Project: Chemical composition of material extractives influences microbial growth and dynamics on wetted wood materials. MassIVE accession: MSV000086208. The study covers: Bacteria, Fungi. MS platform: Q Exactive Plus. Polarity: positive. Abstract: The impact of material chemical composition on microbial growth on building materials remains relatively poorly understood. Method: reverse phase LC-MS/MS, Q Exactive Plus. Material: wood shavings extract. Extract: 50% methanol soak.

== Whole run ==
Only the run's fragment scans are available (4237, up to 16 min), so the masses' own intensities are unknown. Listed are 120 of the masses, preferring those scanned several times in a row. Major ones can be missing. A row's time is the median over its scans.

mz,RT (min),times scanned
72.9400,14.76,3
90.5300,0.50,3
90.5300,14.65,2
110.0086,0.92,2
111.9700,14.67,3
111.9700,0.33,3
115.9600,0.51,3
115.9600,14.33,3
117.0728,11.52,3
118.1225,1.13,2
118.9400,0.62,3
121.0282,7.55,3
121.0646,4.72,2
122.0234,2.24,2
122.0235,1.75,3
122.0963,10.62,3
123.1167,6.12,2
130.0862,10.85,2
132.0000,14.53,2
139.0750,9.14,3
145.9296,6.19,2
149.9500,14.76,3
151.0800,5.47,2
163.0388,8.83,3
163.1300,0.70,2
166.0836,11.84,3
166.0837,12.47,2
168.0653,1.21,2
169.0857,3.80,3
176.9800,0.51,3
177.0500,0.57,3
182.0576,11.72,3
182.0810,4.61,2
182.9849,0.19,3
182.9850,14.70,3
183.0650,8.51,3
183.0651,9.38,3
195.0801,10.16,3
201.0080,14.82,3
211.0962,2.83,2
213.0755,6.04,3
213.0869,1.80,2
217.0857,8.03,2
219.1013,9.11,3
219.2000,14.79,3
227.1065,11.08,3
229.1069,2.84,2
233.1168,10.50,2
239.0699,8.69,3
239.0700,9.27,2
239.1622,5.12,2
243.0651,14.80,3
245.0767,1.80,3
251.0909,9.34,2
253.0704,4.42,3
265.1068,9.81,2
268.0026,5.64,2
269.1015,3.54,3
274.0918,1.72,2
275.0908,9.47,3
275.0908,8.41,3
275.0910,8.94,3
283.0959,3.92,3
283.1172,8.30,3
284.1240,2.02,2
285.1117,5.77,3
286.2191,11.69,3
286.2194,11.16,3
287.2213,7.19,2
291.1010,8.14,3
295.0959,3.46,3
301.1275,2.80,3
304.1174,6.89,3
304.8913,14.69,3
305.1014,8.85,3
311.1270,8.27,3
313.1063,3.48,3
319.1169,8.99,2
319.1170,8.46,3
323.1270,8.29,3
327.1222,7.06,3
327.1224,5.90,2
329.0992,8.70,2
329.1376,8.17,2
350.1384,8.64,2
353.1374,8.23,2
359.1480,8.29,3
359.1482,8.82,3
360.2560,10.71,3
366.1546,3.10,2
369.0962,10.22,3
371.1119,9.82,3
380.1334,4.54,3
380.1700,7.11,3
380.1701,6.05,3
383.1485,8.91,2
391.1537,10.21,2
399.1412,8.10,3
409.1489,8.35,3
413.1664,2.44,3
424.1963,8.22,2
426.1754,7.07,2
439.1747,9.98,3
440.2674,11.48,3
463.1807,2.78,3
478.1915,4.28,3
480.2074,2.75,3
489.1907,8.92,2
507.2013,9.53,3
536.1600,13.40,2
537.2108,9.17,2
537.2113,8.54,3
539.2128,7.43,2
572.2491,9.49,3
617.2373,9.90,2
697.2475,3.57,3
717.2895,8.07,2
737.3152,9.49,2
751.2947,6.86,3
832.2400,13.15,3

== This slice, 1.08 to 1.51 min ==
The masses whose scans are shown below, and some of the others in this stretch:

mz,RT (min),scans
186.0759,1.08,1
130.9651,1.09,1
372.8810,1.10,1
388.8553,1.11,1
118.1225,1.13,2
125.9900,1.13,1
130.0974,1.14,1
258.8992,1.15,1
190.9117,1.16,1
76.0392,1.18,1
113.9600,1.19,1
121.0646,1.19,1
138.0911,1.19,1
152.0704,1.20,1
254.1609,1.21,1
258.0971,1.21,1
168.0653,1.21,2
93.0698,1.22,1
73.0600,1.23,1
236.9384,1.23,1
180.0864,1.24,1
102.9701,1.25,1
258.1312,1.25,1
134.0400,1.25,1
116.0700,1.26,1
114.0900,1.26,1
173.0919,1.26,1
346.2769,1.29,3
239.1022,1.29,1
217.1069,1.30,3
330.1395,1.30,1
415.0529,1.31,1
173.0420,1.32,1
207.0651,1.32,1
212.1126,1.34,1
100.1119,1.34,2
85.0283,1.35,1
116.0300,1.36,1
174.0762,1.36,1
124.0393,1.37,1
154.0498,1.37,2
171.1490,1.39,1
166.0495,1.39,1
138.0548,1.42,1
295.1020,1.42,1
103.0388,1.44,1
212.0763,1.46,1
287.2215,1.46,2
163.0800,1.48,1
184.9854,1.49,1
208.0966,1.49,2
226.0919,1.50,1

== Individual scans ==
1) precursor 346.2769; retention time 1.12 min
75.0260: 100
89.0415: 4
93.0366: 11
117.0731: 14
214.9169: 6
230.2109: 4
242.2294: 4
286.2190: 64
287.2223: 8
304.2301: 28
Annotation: Precursor loses C3H6 to 304.2301. Tentative formulas, best first: C19H40NO2S+, score 0.18.

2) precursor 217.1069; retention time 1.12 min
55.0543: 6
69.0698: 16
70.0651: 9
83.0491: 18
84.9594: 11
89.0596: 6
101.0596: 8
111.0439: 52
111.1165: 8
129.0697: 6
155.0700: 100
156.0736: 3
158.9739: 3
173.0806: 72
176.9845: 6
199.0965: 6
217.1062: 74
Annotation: Ion formula C10H17O5+; adduct and structure open.
Peaks:
- 217.1062 C10H17O5+ precursor
- 199.0965 C10H15O4+ loss of H2O
- 173.0806 C8H13O4+ loss of C2H4O
- 155.0700 C8H11O3+ loss of C2H6O2
- 111.1165 C8H15+
- 111.0439 C6H7O2+
- 101.0596 C5H9O2+
- 89.0596 C4H9O2+
- 83.0491 C5H7O+
- 69.0698 C5H9+
- 55.0543 C4H7+

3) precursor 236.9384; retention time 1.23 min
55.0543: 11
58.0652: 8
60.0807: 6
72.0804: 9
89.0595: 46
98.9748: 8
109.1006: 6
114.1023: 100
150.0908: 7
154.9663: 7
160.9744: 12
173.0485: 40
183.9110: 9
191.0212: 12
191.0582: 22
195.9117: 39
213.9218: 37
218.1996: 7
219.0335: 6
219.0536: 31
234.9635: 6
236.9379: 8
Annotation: Unassigned.

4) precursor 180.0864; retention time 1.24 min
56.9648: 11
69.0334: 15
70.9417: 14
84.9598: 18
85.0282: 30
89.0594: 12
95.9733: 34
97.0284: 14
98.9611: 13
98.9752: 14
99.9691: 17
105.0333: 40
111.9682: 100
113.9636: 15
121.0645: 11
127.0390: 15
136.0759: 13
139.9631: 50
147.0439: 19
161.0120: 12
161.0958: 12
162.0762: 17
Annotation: C6H14NO5+; most likely C6H10O5 as [M+NH4]+. No structure assigned. Much of the strong signal is not assigned to this ion.

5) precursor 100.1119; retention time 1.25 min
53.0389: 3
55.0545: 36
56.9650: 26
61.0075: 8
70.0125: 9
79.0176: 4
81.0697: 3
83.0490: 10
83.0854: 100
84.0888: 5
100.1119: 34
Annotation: Ion formula C6H14N+; adduct and structure open. Likely class: Organonitrogen compounds.
Peaks:
- 100.1119 C6H14N+ precursor
- 83.0854 C6H11+ loss of NH3
- 55.0545 C4H7+ loss of C2H7N

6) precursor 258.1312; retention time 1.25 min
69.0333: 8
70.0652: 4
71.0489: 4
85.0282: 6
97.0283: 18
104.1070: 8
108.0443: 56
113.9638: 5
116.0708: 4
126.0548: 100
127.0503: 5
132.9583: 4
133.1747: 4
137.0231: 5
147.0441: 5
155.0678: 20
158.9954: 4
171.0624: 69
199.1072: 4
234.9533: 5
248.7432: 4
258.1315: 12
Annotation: Low-mass fragments fit 104.1070 C5H14NO+, 85.0282 C4H5O2+.

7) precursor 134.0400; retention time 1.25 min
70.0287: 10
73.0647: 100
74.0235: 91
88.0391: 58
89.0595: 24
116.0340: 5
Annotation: Low-mass fragments fit 89.0595 C4H9O2+, 70.0287 C3H4NO+.

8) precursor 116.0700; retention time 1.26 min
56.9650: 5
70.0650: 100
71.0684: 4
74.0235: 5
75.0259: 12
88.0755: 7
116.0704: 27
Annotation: Tentatively Proline, O=C(O)C1CCCN1 or a related isomer (C5H9NO2, [M+H]+).
Structure candidates for C5H9NO2 [M+H]+, most likely first:
- Proline, O=C(O)C1CCCN1, p=35%
- none of these, p=65%
Peaks:
- 116.0704 C5H10NO2+ precursor
- 88.0755 C4H10NO+ loss of CO
- 74.0235 C2H4NO2+ loss of C3H6
- 70.0650 C4H8N+ loss of CH2O2

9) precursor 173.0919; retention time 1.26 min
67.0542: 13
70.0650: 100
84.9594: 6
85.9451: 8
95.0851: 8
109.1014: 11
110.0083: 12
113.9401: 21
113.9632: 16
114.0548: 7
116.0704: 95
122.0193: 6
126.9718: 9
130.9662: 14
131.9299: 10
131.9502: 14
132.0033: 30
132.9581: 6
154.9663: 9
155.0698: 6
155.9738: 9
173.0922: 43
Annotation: Tentatively Glycyl-L-proline, NCC(=O)N1CCCC1C(=O)O or a related isomer (C7H12N2O3, [M+H]+). Likely class: Carboxylic acids and derivatives.
Peaks:
- 173.0922 C7H13N2O3+ precursor
- 116.0704 C5H10NO2+ loss of C2H3NO
- 114.0548 C5H8NO2+ loss of C2H5NO
- 70.0650 C4H8N+
- 67.0542 C5H7+

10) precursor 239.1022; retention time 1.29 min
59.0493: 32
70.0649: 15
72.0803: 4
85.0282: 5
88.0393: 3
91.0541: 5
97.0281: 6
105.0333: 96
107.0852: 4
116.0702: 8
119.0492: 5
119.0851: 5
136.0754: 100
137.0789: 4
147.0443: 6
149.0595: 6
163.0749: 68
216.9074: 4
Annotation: C11H15N2O4+; most likely C11H14N2O4 as [M+H]+. No structure assigned. Likely class: Carboxylic acids and derivatives.
Structure candidates for C11H14N2O4 [M+H]+, most likely first:
- Gly-Tyr, NCC(=O)NC(Cc1ccc(O)cc1)C(=O)O, p=11%
- none of these, p=89%
Peaks:
- 163.0749 C10H11O2+ loss of CH4N2O2
- 149.0595 C9H9O2+ loss of C2H6N2O2
- 147.0443 C9H7O2+ loss of C2H8N2O2
- 136.0754 C8H10NO+
- 119.0851 C9H11+
- 119.0492 C8H7O+
- 116.0702 C5H10NO2+
- 107.0852 C8H11+
- 105.0333 C7H5O+
- 97.0281 C5H5O2+
- 91.0541 C7H7+
- 85.0282 C4H5O2+
- 72.0803 C4H10N+
- 70.0649 C4H8N+
- 59.0493 C3H7O+

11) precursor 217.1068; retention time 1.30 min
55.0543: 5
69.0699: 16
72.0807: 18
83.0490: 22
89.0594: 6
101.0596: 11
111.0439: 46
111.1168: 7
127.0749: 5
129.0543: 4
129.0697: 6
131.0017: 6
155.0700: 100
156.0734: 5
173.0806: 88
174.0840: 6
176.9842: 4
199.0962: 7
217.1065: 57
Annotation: Tentatively Lactone G (AA-DEG), O=C1CCCCC(=O)OCCOCCO1 (C10H16O5, [M+H]+).
Structure candidates for C10H16O5 [M+H]+, most likely first:
- Lactone G (AA-DEG), O=C1CCCCC(=O)OCCOCCO1, p=60%
- none of these, p=40%
Peaks:
- 217.1065 C10H17O5+ precursor
- 199.0962 C10H15O4+ loss of H2O
- 173.0806 C8H13O4+ loss of C2H4O
- 155.0700 C8H11O3+ loss of C2H6O2
- 127.0749 C7H11O2+ loss of C3H6O3
- 111.1168 C8H15+
- 111.0439 C6H7O2+
- 101.0596 C5H9O2+
- 89.0594 C4H9O2+
- 83.0490 C5H7O+
- 69.0699 C5H9+
- 55.0543 C4H7+

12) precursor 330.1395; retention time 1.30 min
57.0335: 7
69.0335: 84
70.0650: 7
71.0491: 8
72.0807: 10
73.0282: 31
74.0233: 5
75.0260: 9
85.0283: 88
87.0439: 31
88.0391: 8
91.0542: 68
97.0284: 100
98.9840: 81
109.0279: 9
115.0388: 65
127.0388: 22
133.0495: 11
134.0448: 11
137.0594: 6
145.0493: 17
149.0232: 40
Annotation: Tentative composition C11H24NO10+.
Structure candidates for C11H20O10 [M+NH4]+, most likely first:
- Vicianose, OC1COC(OCC2OC(O)C(O)C(O)C2O)C(O)C1O, p=12%
- beta-Gal-(1->3)-Ara, OCC1OC(OC2C(O)COC(O)C2O)C(O)C(O)C1O, p=6%
- 2-O-b-Galactopyranosyl-xylose, OCC1OC(OC2C(O)OCC(O)C2O)C(O)C(O)C1O, p=5%
- sambubiose, OCC1OC(O)C(OC2OCC(O)C(O)C2O)C(O)C1O, p=5%
- Galactose-beta-1,4-xylose, OCC1OC(OC2COC(O)C(O)C2O)C(O)C(O)C1O, p=4%
- none of these, p=68%
Peaks:
- 149.0232 C8H5O3+
- 145.0493 C6H9O4+
- 137.0594 C8H9O2+
- 133.0495 C5H9O4+
- 127.0388 C6H7O3+
- 115.0388 C5H7O3+
- 109.0279 C6H5O2+
- 97.0284 C5H5O2+
- 91.0542 C7H7+
- 87.0439 C4H7O2+
- 85.0283 C4H5O2+
- 73.0282 C3H5O2+
- 71.0491 C4H7O+
- 69.0335 C4H5O+
- 57.0335 C3H5O+

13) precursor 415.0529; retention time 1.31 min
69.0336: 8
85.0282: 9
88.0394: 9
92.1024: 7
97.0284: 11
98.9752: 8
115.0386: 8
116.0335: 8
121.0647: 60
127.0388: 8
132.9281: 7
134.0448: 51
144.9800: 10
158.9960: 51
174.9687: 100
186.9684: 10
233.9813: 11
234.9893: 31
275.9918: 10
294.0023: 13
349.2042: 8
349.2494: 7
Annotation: Precursor loses C6H12O6 to 234.9893. Low-mass fragments fit 116.0335 C4H6NO3+, 115.0386 C5H7O3+, 88.0394 C3H6NO2+, 85.0282 C4H5O2+.

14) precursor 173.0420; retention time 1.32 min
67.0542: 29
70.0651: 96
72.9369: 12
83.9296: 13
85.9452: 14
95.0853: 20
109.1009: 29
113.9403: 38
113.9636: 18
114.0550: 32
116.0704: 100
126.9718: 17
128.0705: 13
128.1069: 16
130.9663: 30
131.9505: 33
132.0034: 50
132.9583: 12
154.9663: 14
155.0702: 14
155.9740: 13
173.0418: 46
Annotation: Unassigned.

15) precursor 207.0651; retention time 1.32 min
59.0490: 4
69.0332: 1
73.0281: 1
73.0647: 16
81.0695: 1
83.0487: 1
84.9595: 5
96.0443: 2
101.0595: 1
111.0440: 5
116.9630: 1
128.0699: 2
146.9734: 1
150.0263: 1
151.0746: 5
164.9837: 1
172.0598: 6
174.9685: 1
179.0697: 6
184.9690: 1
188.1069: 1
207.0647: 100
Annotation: Tentative composition C11H11O4+.

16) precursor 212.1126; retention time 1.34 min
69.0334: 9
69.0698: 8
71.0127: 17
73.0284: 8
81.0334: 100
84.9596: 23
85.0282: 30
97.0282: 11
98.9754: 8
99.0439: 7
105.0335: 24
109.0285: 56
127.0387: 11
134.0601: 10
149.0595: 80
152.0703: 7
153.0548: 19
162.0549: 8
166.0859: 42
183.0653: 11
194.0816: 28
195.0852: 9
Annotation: Tentative composition C7H18NO6+.
Peaks:
- 127.0387 C6H7O3+
- 109.0285 C6H5O2+
- 105.0335 C7H5O+
- 99.0439 C5H7O2+
- 97.0282 C5H5O2+
- 85.0282 C4H5O2+
- 81.0334 C5H5O+
- 73.0284 C3H5O2+
- 71.0127 C3H3O2+
- 69.0698 C5H9+
- 69.0334 C4H5O+

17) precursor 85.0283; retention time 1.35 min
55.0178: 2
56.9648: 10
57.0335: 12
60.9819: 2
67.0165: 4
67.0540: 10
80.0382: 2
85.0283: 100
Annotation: Ion formula C4H5O2+; adduct and structure open. This scan alone may not settle the call.

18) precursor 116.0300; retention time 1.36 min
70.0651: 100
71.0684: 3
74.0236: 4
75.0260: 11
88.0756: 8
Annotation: Not annotated.

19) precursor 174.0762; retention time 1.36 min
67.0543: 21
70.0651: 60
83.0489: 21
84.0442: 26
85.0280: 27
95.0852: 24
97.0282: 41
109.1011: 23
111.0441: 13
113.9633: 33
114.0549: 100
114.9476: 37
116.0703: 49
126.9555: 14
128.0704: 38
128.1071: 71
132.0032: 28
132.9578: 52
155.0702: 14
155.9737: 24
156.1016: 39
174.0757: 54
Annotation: Tentative composition C7H12NO4+.
Peaks:
- 174.0757 C7H12NO4+ precursor
- 128.0704 C6H10NO2+ loss of CH2O2
- 116.0703 C5H10NO2+ loss of C2H2O2
- 114.0549 C5H8NO2+ loss of C2H4O2
- 111.0441 C6H7O2+ loss of CH5NO2
- 97.0282 C5H5O2+ loss of C2H7NO2
- 85.0280 C4H5O2+ loss of C3H7NO2
- 84.0442 C4H6NO+ loss of C3H6O3
- 83.0489 C5H7O+ loss of C2H5NO3
- 70.0651 C4H8N+
- 67.0543 C5H7+

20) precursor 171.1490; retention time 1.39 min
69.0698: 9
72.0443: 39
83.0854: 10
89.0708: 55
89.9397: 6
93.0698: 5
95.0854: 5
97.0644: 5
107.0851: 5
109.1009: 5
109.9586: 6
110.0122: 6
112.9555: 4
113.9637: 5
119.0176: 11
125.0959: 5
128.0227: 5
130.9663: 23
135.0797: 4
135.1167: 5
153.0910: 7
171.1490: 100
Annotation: Tentatively 3-Cyclohexyl-1,1-dimethylurea, CN(C)C(=O)NC1CCCCC1 or a related isomer (C9H18N2O, [M+H]+).
Structure candidates for C9H18N2O [M+H]+, most likely first:
- 3-Cyclohexyl-1,1-dimethylurea, CN(C)C(=O)NC1CCCCC1, p=20%
- none of these, p=80%
Peaks:
- 171.1490 C9H19N2O+ precursor
- 125.0959 C8H13O+ loss of CH6N2
- 109.1009 C8H13+ loss of CH6N2O
- 107.0851 C8H11+
- 97.0644 C6H9O+ loss of C3H10N2
- 95.0854 C7H11+ loss of C2H8N2O
- 93.0698 C7H9+
- 89.0708 C3H9N2O+ loss of C6H10
- 83.0854 C6H11+ loss of C3H8N2O
- 72.0443 C3H6NO+ loss of C6H13N
- 69.0698 C5H9+

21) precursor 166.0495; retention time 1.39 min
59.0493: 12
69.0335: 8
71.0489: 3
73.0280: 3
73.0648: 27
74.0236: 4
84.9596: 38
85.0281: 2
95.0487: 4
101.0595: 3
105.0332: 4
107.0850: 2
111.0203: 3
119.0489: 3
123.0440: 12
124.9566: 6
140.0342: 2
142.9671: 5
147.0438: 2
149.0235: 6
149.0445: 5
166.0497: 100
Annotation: Tentative composition C8H8NO3+. Another ion of the same compound would help confirm this.

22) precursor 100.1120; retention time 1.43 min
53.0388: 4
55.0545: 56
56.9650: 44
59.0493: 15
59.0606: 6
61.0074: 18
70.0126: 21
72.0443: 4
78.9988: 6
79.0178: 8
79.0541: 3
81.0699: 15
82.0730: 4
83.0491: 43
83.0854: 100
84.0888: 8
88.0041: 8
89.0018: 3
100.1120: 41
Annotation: Ion formula C6H14N+; adduct and structure open. Likely class: Organonitrogen compounds.
Peaks:
- 100.1120 C6H14N+ precursor
- 83.0854 C6H11+ loss of NH3
- 55.0545 C4H7+ loss of C2H7N
- 53.0388 C4H5+

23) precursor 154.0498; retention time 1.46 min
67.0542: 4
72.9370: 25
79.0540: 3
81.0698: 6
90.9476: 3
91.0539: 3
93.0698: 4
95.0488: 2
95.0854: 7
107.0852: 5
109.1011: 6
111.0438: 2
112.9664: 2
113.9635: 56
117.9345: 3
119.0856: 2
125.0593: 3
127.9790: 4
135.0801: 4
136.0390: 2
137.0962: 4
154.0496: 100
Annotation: Ion formula C7H8NO3+; adduct and structure open.

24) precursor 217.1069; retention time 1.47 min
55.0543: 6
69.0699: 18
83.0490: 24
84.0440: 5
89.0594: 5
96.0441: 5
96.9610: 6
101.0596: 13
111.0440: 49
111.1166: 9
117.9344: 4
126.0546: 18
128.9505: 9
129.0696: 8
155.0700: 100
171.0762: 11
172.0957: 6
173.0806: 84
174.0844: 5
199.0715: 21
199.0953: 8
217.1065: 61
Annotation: Ion formula C10H17O5+; adduct and structure open.
Peaks:
- 217.1065 C10H17O5+ precursor
- 199.0953 C10H15O4+ loss of H2O
- 173.0806 C8H13O4+ loss of C2H4O
- 155.0700 C8H11O3+ loss of C2H6O2
- 111.1166 C8H15+
- 111.0440 C6H7O2+
- 101.0596 C5H9O2+
- 89.0594 C4H9O2+
- 83.0490 C5H7O+
- 69.0699 C5H9+
- 55.0543 C4H7+

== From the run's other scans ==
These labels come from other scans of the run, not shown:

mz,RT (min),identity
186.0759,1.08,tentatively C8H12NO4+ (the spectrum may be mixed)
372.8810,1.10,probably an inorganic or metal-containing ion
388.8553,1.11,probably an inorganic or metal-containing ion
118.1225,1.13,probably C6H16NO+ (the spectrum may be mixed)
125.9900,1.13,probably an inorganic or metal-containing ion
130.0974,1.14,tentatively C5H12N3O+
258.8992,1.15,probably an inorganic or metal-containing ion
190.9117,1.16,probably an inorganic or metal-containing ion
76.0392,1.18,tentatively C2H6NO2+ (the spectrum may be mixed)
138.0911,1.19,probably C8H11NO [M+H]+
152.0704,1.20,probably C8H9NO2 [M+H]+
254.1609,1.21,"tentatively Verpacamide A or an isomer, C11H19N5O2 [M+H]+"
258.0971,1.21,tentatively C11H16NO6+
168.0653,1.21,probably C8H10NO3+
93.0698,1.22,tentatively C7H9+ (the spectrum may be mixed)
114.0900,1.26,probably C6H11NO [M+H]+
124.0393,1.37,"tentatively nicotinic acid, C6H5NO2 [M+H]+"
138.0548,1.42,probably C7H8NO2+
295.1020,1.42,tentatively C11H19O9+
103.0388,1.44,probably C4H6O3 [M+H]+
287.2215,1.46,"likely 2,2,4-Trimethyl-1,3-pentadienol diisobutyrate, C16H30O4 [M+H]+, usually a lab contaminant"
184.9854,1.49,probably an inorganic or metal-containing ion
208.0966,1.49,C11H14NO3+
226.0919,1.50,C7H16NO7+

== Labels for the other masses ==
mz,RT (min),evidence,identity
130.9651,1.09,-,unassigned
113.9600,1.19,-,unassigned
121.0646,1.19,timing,probably [M+H-NH3]+ of the molecule that gives 138.0911 (C8H11NO)
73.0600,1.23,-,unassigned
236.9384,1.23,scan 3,unassigned
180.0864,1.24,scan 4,probably C6H10O5 [M+NH4]+ (the spectrum may be mixed)
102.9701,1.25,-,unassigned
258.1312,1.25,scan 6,unassigned
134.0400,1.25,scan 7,unassigned
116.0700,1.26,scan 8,"tentatively Proline or an isomer, C5H9NO2 [M+H]+"
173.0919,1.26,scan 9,"tentatively Glycyl-L-proline or an isomer, C7H12N2O3 [M+H]+"
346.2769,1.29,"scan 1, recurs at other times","unassigned (perhaps background, or a peak's tail)"
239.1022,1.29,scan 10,probably C11H14N2O4 [M+H]+
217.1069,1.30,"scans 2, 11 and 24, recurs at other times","tentatively Lactone G (AA-DEG), C10H16O5 [M+H]+, usually a lab contaminant (perhaps background, or a peak's tail)"
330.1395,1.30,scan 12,tentatively C11H24NO10+
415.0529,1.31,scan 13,unassigned
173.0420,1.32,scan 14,unassigned
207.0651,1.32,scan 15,tentatively C11H11O4+
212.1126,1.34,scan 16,tentatively C7H18NO6+
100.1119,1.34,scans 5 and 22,C6H14N+
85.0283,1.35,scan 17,probably C4H5O2+
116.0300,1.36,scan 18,unassigned
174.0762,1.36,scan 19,tentatively C7H12NO4+
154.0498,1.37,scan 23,probably C7H8NO3+
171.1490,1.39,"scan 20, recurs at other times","tentatively 3-Cyclohexyl-1,1-dimethylurea or an isomer, C9H18N2O [M+H]+ (perhaps background, or a peak's tail)"
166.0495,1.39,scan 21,tentatively C8H8NO3+
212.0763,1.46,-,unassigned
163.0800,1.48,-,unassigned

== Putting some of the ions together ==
- At 1.19 min, 2 masses probably come from one molecule, C8H11NO: 138.0911 [M+H]+ and 121.0646 [M+H-NH3]+.